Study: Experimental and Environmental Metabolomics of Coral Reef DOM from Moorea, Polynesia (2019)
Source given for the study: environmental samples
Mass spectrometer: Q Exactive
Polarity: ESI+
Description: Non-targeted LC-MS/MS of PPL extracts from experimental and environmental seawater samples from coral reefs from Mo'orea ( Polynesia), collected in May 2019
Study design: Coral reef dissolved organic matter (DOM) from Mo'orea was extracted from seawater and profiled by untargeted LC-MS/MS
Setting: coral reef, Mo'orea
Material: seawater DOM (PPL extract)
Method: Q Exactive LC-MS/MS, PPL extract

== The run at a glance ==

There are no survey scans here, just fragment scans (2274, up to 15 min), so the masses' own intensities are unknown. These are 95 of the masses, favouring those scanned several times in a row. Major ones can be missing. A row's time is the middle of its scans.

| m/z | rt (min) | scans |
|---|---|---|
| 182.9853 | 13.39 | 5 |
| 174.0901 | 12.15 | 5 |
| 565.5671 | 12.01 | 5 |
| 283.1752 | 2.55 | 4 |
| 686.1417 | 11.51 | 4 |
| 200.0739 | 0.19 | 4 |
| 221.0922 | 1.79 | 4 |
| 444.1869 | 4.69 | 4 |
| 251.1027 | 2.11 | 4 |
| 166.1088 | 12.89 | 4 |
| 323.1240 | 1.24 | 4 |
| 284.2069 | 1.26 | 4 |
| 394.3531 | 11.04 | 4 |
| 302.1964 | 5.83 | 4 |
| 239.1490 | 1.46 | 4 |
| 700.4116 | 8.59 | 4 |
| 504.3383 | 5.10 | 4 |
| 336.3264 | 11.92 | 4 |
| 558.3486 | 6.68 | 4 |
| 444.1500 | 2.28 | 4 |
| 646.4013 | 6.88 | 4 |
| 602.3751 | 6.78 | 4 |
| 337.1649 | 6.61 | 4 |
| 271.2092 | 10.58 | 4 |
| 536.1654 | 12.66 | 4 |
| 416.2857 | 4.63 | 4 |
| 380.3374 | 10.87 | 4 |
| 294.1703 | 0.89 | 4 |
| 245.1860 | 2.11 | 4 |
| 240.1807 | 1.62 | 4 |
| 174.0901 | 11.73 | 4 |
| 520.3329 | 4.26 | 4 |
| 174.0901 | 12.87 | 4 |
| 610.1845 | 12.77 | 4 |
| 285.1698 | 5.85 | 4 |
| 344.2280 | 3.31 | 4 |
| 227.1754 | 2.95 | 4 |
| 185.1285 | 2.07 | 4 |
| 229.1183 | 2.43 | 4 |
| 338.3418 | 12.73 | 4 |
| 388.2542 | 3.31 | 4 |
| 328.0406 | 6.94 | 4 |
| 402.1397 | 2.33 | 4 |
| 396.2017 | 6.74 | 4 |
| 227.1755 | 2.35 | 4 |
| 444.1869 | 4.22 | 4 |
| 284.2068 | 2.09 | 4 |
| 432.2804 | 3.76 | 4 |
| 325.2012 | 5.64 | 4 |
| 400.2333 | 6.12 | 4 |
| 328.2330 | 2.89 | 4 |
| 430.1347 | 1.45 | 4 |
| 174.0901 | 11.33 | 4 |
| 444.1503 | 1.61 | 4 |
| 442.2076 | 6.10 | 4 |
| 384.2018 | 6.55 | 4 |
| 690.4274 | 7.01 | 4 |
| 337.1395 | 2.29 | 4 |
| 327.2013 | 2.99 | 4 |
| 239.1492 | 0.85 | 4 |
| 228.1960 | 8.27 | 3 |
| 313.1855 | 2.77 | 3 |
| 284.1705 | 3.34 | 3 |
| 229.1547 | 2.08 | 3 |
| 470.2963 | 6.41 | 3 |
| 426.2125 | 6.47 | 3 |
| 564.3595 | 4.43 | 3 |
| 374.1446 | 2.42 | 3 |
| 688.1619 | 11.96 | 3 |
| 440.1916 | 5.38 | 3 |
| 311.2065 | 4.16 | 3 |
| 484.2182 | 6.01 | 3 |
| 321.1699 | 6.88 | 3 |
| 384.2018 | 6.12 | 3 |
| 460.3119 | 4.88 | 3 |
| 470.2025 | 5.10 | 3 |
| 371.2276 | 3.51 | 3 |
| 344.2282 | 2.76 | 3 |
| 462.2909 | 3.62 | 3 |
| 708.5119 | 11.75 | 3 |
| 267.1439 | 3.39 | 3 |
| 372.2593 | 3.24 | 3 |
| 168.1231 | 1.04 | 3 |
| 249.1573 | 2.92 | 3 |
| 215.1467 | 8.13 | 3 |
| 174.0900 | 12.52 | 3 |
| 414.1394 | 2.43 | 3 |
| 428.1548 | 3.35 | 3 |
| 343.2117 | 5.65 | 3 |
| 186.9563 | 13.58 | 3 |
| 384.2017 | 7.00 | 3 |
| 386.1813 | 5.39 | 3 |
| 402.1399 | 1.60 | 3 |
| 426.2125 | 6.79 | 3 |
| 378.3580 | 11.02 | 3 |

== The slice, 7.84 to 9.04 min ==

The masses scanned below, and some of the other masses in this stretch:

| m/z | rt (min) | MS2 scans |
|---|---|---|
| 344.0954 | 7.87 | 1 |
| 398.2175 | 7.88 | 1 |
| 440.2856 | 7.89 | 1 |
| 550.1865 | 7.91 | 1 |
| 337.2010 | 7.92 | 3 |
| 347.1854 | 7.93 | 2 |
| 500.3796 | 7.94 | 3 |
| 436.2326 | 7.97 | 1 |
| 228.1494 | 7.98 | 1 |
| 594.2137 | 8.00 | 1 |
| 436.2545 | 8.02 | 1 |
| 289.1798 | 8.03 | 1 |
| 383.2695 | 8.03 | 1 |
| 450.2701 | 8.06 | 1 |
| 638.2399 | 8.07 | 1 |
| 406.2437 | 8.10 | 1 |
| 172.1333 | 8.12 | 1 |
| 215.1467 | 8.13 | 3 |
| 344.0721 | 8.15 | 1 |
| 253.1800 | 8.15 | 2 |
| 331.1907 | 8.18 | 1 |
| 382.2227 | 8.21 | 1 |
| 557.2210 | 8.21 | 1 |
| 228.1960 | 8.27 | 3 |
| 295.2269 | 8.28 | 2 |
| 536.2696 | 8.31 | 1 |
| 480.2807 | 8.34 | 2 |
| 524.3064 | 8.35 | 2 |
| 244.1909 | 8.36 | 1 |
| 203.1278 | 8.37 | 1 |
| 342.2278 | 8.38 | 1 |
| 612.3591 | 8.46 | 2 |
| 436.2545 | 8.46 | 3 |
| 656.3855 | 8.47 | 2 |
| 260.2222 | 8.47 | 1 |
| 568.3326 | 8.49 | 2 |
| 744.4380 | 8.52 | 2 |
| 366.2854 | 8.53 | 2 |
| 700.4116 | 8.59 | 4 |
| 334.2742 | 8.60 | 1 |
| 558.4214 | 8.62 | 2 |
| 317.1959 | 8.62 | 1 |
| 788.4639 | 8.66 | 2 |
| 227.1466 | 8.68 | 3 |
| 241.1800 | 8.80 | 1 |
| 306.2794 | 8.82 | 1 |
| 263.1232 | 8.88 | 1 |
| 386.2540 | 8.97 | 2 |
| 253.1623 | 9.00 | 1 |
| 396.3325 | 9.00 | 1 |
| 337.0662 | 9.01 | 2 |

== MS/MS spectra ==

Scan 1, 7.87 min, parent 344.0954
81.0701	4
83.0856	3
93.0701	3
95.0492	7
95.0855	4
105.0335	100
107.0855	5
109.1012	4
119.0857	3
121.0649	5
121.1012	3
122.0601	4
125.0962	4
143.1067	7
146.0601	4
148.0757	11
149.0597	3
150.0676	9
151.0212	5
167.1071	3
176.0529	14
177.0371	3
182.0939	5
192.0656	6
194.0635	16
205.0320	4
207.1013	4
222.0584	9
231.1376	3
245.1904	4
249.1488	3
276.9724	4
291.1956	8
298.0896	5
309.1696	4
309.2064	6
Ion C18H18NO4S+, likely [M+H]+ of C18H17NO4S; structure open.
Structure candidates for C18H17NO4S [M+H]+, most likely first: O=C(CSCC(NC(=O)c1ccccc1)C(=O)O)c1ccccc1 (in silico), p=0.21; not listed, p=0.79
Assigned peaks: 95.0492 C6H7O+; 95.0855 C7H11+; 105.0335 C7H5O+; 107.0855 C8H11+; 109.1012 C8H13+; 121.0649 C8H9O+; 122.0601 C7H8NO+; 125.0962 C8H13O+; 148.0757 C9H10NO+; 151.0212 C8H7OS+; 176.0529 C10H10NS+; 192.0656 C10H10NO3+; 194.0635 C10H12NOS+; 205.0320 C11H9O2S+; 222.0584 C11H12NO2S+; 298.0896 C17H16NO2S+ (loss of CH2O2)

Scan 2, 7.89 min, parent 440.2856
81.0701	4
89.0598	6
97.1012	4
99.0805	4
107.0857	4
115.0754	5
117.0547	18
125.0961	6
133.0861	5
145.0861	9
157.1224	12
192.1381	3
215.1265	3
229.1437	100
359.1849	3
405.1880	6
Tentative composition C20H42NO9+.
Assigned peaks: 89.0598 C4H9O2+; 97.1012 C7H13+; 115.0754 C6H11O2+; 117.0547 C5H9O3+; 125.0961 C8H13O+; 133.0861 C6H13O3+; 145.0861 C7H13O3+; 157.1224 C9H17O2+; 229.1437 C12H21O4+

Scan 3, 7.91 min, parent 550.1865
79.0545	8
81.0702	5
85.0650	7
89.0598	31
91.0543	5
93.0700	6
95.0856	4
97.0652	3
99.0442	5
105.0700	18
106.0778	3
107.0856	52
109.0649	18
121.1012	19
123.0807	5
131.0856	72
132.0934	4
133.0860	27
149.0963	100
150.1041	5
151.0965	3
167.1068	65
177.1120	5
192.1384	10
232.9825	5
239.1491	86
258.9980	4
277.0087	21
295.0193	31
Small ions: 167.1068 C10H15O2+, 149.0963 C10H13O+, 133.0860 C6H13O3+, 131.0856 C10H11+, 121.1012 C9H13+, 109.0649 C7H9O+, 107.0856 C8H11+, 105.0700 C8H9+, 99.0442 C5H7O2+, 93.0700 C7H9+, 91.0543 C7H7+, 89.0598 C4H9O2+, 85.0650 C5H9O+, 79.0545 C6H7+.

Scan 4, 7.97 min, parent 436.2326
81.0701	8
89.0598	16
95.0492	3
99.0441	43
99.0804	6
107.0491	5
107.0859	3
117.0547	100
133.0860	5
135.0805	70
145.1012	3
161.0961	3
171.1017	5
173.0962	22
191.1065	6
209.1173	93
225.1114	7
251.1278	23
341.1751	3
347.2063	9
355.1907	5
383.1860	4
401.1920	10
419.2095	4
Ion C23H34NO7+, likely [M+NH4]+ of C23H30O7; structure open. Likely class: Benzene and substituted derivatives.
Structure candidates for C23H30O7 [M+NH4]+, most likely first: CC(=O)OCC(O)COc1ccc(C(C)(C)c2ccc(OCC(O)CO)cc2)cc1 (in silico), p=0.20; CC(=O)OC(CO)COc1ccc(C(C)(C)c2ccc(OCC(O)CO)cc2)cc1 (in silico), p=0.04; not listed, p=0.76
Assigned peaks: 81.0701 C6H9+; 89.0598 C4H9O2+; 99.0441 C5H7O2+; 99.0804 C6H11O+; 107.0491 C7H7O+; 117.0547 C5H9O3+; 133.0860 C6H13O3+; 135.0805 C9H11O+; 171.1017 C9H15O3+; 173.0962 C12H13O+; 191.1065 C12H15O2+; 209.1173 C12H17O3+; 225.1114 C12H17O4+; 251.1278 C14H19O4+; 347.2063 C17H31O7+ (loss of C6H3N); 355.1907 C22H27O4+

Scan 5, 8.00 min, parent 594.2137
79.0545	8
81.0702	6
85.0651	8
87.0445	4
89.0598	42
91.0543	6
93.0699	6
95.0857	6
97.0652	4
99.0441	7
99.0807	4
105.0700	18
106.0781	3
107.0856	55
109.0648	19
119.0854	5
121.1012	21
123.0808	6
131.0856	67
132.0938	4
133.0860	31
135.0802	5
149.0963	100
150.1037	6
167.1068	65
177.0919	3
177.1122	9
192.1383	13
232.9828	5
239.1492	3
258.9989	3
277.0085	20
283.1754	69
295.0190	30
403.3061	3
Small ions: 167.1068 C10H15O2+, 149.0963 C10H13O+, 133.0860 C6H13O3+, 131.0856 C10H11+, 123.0808 C8H11O+, 121.1012 C9H13+, 119.0854 C9H11+, 109.0648 C7H9O+, 107.0856 C8H11+, 105.0700 C8H9+, 99.0441 C5H7O2+, 95.0857 C7H11+, 93.0699 C7H9+, 91.0543 C7H7+, 89.0598 C4H9O2+, 85.0651 C5H9O+, 81.0702 C6H9+, 79.0545 C6H7+.

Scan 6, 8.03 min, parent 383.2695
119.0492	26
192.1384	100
The ion is C24H35N2O2+.
Assigned peaks: 119.0492 C8H7O+; 192.1384 C12H18NO+

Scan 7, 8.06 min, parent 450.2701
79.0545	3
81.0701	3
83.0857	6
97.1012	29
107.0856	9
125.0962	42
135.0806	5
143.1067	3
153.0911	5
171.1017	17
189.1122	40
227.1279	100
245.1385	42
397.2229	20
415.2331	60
Tentative composition C21H40NO9+.
Assigned peaks: 83.0857 C6H11+; 97.1012 C7H13+; 107.0856 C8H11+; 125.0962 C8H13O+; 135.0806 C9H11O+; 153.0911 C9H13O2+; 171.1017 C9H15O3+; 189.1122 C9H17O4+; 227.1279 C12H19O4+; 245.1385 C12H21O5+; 397.2229 C21H33O7+ (loss of 2 H2O + NH3); 415.2331 C21H35O8+ (loss of H2O + NH3)

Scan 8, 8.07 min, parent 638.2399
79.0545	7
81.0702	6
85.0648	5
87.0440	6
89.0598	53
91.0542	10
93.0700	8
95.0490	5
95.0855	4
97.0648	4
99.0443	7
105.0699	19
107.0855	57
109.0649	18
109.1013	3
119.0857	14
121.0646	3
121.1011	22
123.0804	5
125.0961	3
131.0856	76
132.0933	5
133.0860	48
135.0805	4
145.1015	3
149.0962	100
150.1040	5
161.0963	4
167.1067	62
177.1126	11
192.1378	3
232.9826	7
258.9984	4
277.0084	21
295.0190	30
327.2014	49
Ranked ion formulas (unconfirmed): C32H41NNaO9S+ 0.08. Small ions: 167.1067 C10H15O2+, 149.0962 C10H13O+, 133.0860 C6H13O3+, 131.0856 C10H11+, 121.1011 C9H13+, 119.0857 C9H11+, 109.0649 C7H9O+, 107.0855 C8H11+, 105.0699 C8H9+, 99.0443 C5H7O2+, 95.0490 C6H7O+, 93.0700 C7H9+, 91.0542 C7H7+, 89.0598 C4H9O2+, 87.0440 C4H7O2+, 81.0702 C6H9+, 79.0545 C6H7+.

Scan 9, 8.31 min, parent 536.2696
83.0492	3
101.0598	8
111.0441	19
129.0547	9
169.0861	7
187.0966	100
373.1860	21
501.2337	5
Ion C24H42NO12+, likely [M+NH4]+ of C24H38O12; structure open. Likely class: Carboxylic acids and derivatives.
Assigned peaks: 101.0598 C5H9O2+; 111.0441 C6H7O2+; 129.0547 C6H9O3+; 169.0861 C9H13O3+; 187.0966 C9H15O4+; 373.1860 C18H29O8+; 501.2337 C24H37O11+ (loss of H2O + NH3)

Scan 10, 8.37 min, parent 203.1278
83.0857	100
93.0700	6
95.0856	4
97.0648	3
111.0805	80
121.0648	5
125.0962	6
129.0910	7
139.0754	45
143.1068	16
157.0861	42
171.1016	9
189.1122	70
Ion C10H19O4+, likely [M+H]+ of C10H18O4; structure open. Likely class: Fatty Acyls.
Structure candidates for C10H18O4 [M+H]+, most likely first: 8-ethoxy-8-oxooctanoic acid, CCOC(=O)CCCCCCC(=O)O, p=0.18; Dimethyl suberate, COC(=O)CCCCCCC(=O)OC, p=0.13; Sebacic acid, O=C(O)CCCCCCCCC(=O)O, p=0.09; COC(=O)CCCCCCCC(=O)O, p=0.08; not listed, p=0.52
Assigned peaks: 83.0857 C6H11+; 93.0700 C7H9+; 95.0856 C7H11+; 111.0805 C7H11O+ (loss of C3H8O3); 121.0648 C8H9O+; 125.0962 C8H13O+ (loss of C2H6O3); 129.0910 C7H13O2+ (loss of C3H6O2); 139.0754 C8H11O2+; 143.1068 C8H15O2+ (loss of C2H4O2); 157.0861 C8H13O3+ (loss of C2H6O); 171.1016 C9H15O3+ (loss of CH4O); 189.1122 C9H17O4+ (loss of CH2)

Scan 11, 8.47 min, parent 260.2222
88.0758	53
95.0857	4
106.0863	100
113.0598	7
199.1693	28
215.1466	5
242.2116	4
Likely N,N-bis(2-hydroxyethyl)decanamide, CCCCCCCCCC(=O)N(CCO)CCO (C14H29NO3, [M+H]+). Likely class: Fatty Acyls.
Structure candidates for C14H29NO3 [M+H]+, most likely first: N,N-bis(2-hydroxyethyl)decanamide, CCCCCCCCCC(=O)N(CCO)CCO, p=0.77; not listed, p=0.23
Assigned peaks: 88.0758 C4H10NO+; 106.0863 C4H12NO2+; 113.0598 C6H9O2+; 199.1693 C12H23O2+ (loss of C2H7NO); 242.2116 C14H28NO2+ (loss of H2O)

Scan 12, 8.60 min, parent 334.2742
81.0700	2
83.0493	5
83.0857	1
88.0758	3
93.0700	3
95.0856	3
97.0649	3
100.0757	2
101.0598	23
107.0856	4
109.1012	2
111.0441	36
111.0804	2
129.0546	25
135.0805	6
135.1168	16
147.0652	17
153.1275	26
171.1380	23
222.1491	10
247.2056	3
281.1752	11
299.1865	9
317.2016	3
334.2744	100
Ion C21H36NO2+, likely [M+H]+ of C21H35NO2; structure open. Likely class: Benzene and substituted derivatives.
Assigned peaks: 81.0700 C6H9+; 83.0493 C5H7O+; 88.0758 C4H10NO+; 93.0700 C7H9+; 95.0856 C7H11+; 97.0649 C6H9O+; 100.0757 C5H10NO+; 101.0598 C5H9O2+; 107.0856 C8H11+; 109.1012 C8H13+; 111.0441 C6H7O2+; 111.0804 C7H11O+; 135.0805 C9H11O+; 135.1168 C10H15+; 153.1275 C10H17O+; 171.1380 C10H19O2+; 222.1491 C13H20NO2+; 247.2056 C17H27O+ (loss of C4H9NO); 334.2744 precursor

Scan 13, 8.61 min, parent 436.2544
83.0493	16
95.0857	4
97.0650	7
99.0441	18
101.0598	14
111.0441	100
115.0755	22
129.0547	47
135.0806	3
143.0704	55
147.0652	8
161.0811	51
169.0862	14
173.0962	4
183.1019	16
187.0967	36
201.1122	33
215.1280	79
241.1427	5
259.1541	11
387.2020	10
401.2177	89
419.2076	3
Ion C20H38NO9+, likely [M+NH4]+ of C20H34O9; structure open.
Assigned peaks: 83.0493 C5H7O+; 97.0650 C6H9O+; 99.0441 C5H7O2+; 101.0598 C5H9O2+; 111.0441 C6H7O2+; 115.0755 C6H11O2+; 129.0547 C6H9O3+; 143.0704 C7H11O3+; 147.0652 C6H11O4+; 161.0811 C7H13O4+; 169.0862 C9H13O3+; 183.1019 C10H15O3+; 187.0967 C9H15O4+; 201.1122 C10H17O4+; 215.1280 C11H19O4+; 241.1427 C13H21O4+; 259.1541 C13H23O5+; 387.2020 C19H31O8+; 401.2177 C20H33O8+ (loss of H2O + NH3)

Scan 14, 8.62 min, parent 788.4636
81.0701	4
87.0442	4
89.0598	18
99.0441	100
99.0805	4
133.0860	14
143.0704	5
Ion C36H70NO17+, likely [M+NH4]+ of C36H66O17; structure open.
Assigned peaks: 87.0442 C4H7O2+; 89.0598 C4H9O2+; 99.0441 C5H7O2+; 99.0805 C6H11O+; 133.0860 C6H13O3+; 143.0704 C7H11O3+

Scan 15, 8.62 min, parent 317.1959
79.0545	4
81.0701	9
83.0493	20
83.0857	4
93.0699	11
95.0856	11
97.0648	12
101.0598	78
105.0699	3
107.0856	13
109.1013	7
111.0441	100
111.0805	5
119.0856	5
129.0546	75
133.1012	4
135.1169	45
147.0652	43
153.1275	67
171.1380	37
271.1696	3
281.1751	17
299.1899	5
Ion C16H29O6+, likely [M+H]+ of C16H28O6; structure open.
Assigned peaks: 79.0545 C6H7+; 81.0701 C6H9+; 83.0493 C5H7O+; 83.0857 C6H11+; 93.0699 C7H9+; 95.0856 C7H11+; 97.0648 C6H9O+; 101.0598 C5H9O2+; 107.0856 C8H11+; 109.1013 C8H13+; 111.0441 C6H7O2+; 111.0805 C7H11O+; 119.0856 C9H11+; 129.0546 C6H9O3+; 135.1169 C10H15+; 147.0652 C6H11O4+; 153.1275 C10H17O+; 171.1380 C10H19O2+; 281.1751 C16H25O4+ (loss of 2 H2O)

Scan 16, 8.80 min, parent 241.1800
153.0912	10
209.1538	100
The ion is C14H25O3+.
Assigned peaks: 153.0912 C9H13O2+ (loss of C5H12O); 209.1538 C13H21O2+ (loss of CH4O)

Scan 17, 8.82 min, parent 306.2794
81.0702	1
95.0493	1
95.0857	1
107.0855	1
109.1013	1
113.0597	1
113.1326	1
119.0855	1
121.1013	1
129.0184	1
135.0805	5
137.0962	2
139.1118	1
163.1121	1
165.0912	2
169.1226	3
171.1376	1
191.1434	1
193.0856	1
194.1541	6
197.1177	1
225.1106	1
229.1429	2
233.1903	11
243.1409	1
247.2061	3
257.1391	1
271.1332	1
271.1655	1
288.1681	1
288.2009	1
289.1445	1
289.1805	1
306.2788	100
Tentative composition C20H36NO+.
Assigned peaks: 81.0702 C6H9+; 95.0493 C6H7O+; 95.0857 C7H11+; 107.0855 C8H11+; 109.1013 C8H13+; 113.1326 C8H17+; 119.0855 C9H11+; 121.1013 C9H13+; 135.0805 C9H11O+; 137.0962 C9H13O+; 139.1118 C9H15O+; 163.1121 C11H15O+; 191.1434 C13H19O+; 194.1541 C12H20NO+; 233.1903 C16H25O+ (loss of C4H11N); 247.2061 C17H27O+ (loss of C3H9N); 306.2788 precursor

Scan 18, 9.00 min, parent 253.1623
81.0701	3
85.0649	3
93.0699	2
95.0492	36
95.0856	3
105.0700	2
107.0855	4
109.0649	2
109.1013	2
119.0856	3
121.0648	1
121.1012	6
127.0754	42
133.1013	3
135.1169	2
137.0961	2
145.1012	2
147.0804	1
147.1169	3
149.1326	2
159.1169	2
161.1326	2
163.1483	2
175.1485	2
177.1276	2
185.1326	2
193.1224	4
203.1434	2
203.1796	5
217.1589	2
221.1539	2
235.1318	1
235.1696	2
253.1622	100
Small ions: 161.1326 C12H17+, 147.1169 C11H15+, 133.1013 C10H13+, 121.1012 C9H13+, 119.0856 C9H11+, 109.1013 C8H13+, 107.0855 C8H11+, 105.0700 C8H9+, 95.0856 C7H11+, 95.0492 C6H7O+, 93.0699 C7H9+, 85.0649 C5H9O+, 81.0701 C6H9+.

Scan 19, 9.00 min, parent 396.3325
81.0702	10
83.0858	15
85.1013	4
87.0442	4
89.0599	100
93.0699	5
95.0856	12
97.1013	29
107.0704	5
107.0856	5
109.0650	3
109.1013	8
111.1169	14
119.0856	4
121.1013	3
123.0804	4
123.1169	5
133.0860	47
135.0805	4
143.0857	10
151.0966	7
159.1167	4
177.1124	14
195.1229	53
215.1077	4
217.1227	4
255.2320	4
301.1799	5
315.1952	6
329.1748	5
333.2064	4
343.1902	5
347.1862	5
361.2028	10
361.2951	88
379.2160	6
Ion C20H46NO6+, likely [M+NH4]+ of C20H42O6; structure open.
Structure candidates for C20H42O6 [M+NH4]+, most likely first: CCCCCCCCCCC(O)COCCOCCOCCOCCO, p=0.23; OCCCCCCCCCCCCOCCOCCOCCOCCO, p=0.06; not listed, p=0.71
Assigned peaks: 81.0702 C6H9+; 83.0858 C6H11+; 89.0599 C4H9O2+; 93.0699 C7H9+; 95.0856 C7H11+; 97.1013 C7H13+; 107.0704 C4H11O3+; 107.0856 C8H11+; 109.1013 C8H13+; 111.1169 C8H15+; 123.1169 C9H15+; 133.0860 C6H13O3+; 143.0857 C11H11+; 151.0966 C6H15O4+; 177.1124 C8H17O4+; 195.1229 C8H19O5+; 361.2951 C20H41O5+ (loss of H2O + NH3)

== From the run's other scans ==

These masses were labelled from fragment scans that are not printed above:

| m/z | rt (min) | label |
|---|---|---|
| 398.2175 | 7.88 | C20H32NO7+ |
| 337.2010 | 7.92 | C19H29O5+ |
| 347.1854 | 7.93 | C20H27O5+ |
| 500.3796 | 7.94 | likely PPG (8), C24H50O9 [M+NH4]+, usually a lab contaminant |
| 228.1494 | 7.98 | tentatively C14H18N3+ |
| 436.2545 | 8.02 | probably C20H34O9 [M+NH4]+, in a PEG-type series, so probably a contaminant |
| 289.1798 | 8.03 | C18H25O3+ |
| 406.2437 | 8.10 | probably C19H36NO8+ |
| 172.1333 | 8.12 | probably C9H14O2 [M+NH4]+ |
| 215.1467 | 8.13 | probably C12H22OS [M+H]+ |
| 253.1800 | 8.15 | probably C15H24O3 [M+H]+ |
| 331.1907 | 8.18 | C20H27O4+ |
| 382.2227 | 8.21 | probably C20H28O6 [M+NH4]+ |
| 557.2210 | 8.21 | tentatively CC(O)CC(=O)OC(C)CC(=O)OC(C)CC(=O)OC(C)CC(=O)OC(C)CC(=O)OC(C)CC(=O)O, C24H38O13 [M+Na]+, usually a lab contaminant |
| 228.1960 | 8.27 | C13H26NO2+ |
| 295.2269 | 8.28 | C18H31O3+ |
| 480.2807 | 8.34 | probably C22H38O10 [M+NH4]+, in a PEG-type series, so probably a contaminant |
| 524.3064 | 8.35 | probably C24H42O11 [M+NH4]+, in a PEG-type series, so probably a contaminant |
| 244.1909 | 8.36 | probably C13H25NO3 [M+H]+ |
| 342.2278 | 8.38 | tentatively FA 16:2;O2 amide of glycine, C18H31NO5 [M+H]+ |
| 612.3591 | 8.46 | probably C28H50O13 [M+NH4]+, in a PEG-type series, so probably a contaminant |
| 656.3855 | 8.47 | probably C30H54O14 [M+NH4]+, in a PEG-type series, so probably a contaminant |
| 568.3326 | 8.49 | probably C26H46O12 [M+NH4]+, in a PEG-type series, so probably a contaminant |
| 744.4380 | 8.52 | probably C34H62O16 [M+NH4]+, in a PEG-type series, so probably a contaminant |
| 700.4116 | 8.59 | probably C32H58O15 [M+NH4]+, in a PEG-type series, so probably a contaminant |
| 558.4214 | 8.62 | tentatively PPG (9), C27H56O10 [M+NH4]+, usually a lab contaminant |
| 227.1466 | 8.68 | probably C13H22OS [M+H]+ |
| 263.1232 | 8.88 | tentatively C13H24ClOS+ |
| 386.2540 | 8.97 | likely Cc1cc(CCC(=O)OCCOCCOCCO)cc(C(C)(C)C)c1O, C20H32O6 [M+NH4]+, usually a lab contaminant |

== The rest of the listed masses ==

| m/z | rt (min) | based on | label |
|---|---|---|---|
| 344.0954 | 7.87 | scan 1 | probably C18H17NO4S [M+H]+ |
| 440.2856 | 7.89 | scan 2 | tentatively C20H42NO9+ |
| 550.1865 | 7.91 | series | probably a PEG-type polymer or detergent, one of a series 44.026 Da apart in neutral mass |
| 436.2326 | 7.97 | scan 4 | probably C23H30O7 [M+NH4]+ |
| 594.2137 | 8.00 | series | probably a PEG-type polymer or detergent, one of a series 44.026 Da apart in neutral mass |
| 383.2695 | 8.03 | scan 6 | C24H35N2O2+ |
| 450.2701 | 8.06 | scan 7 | tentatively C21H40NO9+ |
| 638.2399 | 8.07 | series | probably a PEG-type polymer or detergent, one of a series 44.026 Da apart in neutral mass |
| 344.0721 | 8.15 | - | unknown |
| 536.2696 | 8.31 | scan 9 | probably C24H38O12 [M+NH4]+ |
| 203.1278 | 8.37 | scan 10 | probably C10H18O4 [M+H]+ |
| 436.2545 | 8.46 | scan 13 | probably C20H34O9 [M+NH4]+, in a PEG-type series, so probably a contaminant |
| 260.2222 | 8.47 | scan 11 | likely N,N-bis(2-hydroxyethyl)decanamide, C14H29NO3 [M+H]+, usually a lab contaminant |
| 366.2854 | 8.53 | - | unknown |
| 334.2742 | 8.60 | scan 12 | probably C21H35NO2 [M+H]+ |
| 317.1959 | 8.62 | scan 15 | probably C16H28O6 [M+H]+ |
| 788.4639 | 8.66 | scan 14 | probably C36H66O17 [M+NH4]+, in a PEG-type series, so probably a contaminant |
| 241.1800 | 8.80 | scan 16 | C14H25O3+ |
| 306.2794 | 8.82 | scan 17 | tentatively C20H36NO+ |
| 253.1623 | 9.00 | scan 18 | unknown |
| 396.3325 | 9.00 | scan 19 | probably C20H42O6 [M+NH4]+ |
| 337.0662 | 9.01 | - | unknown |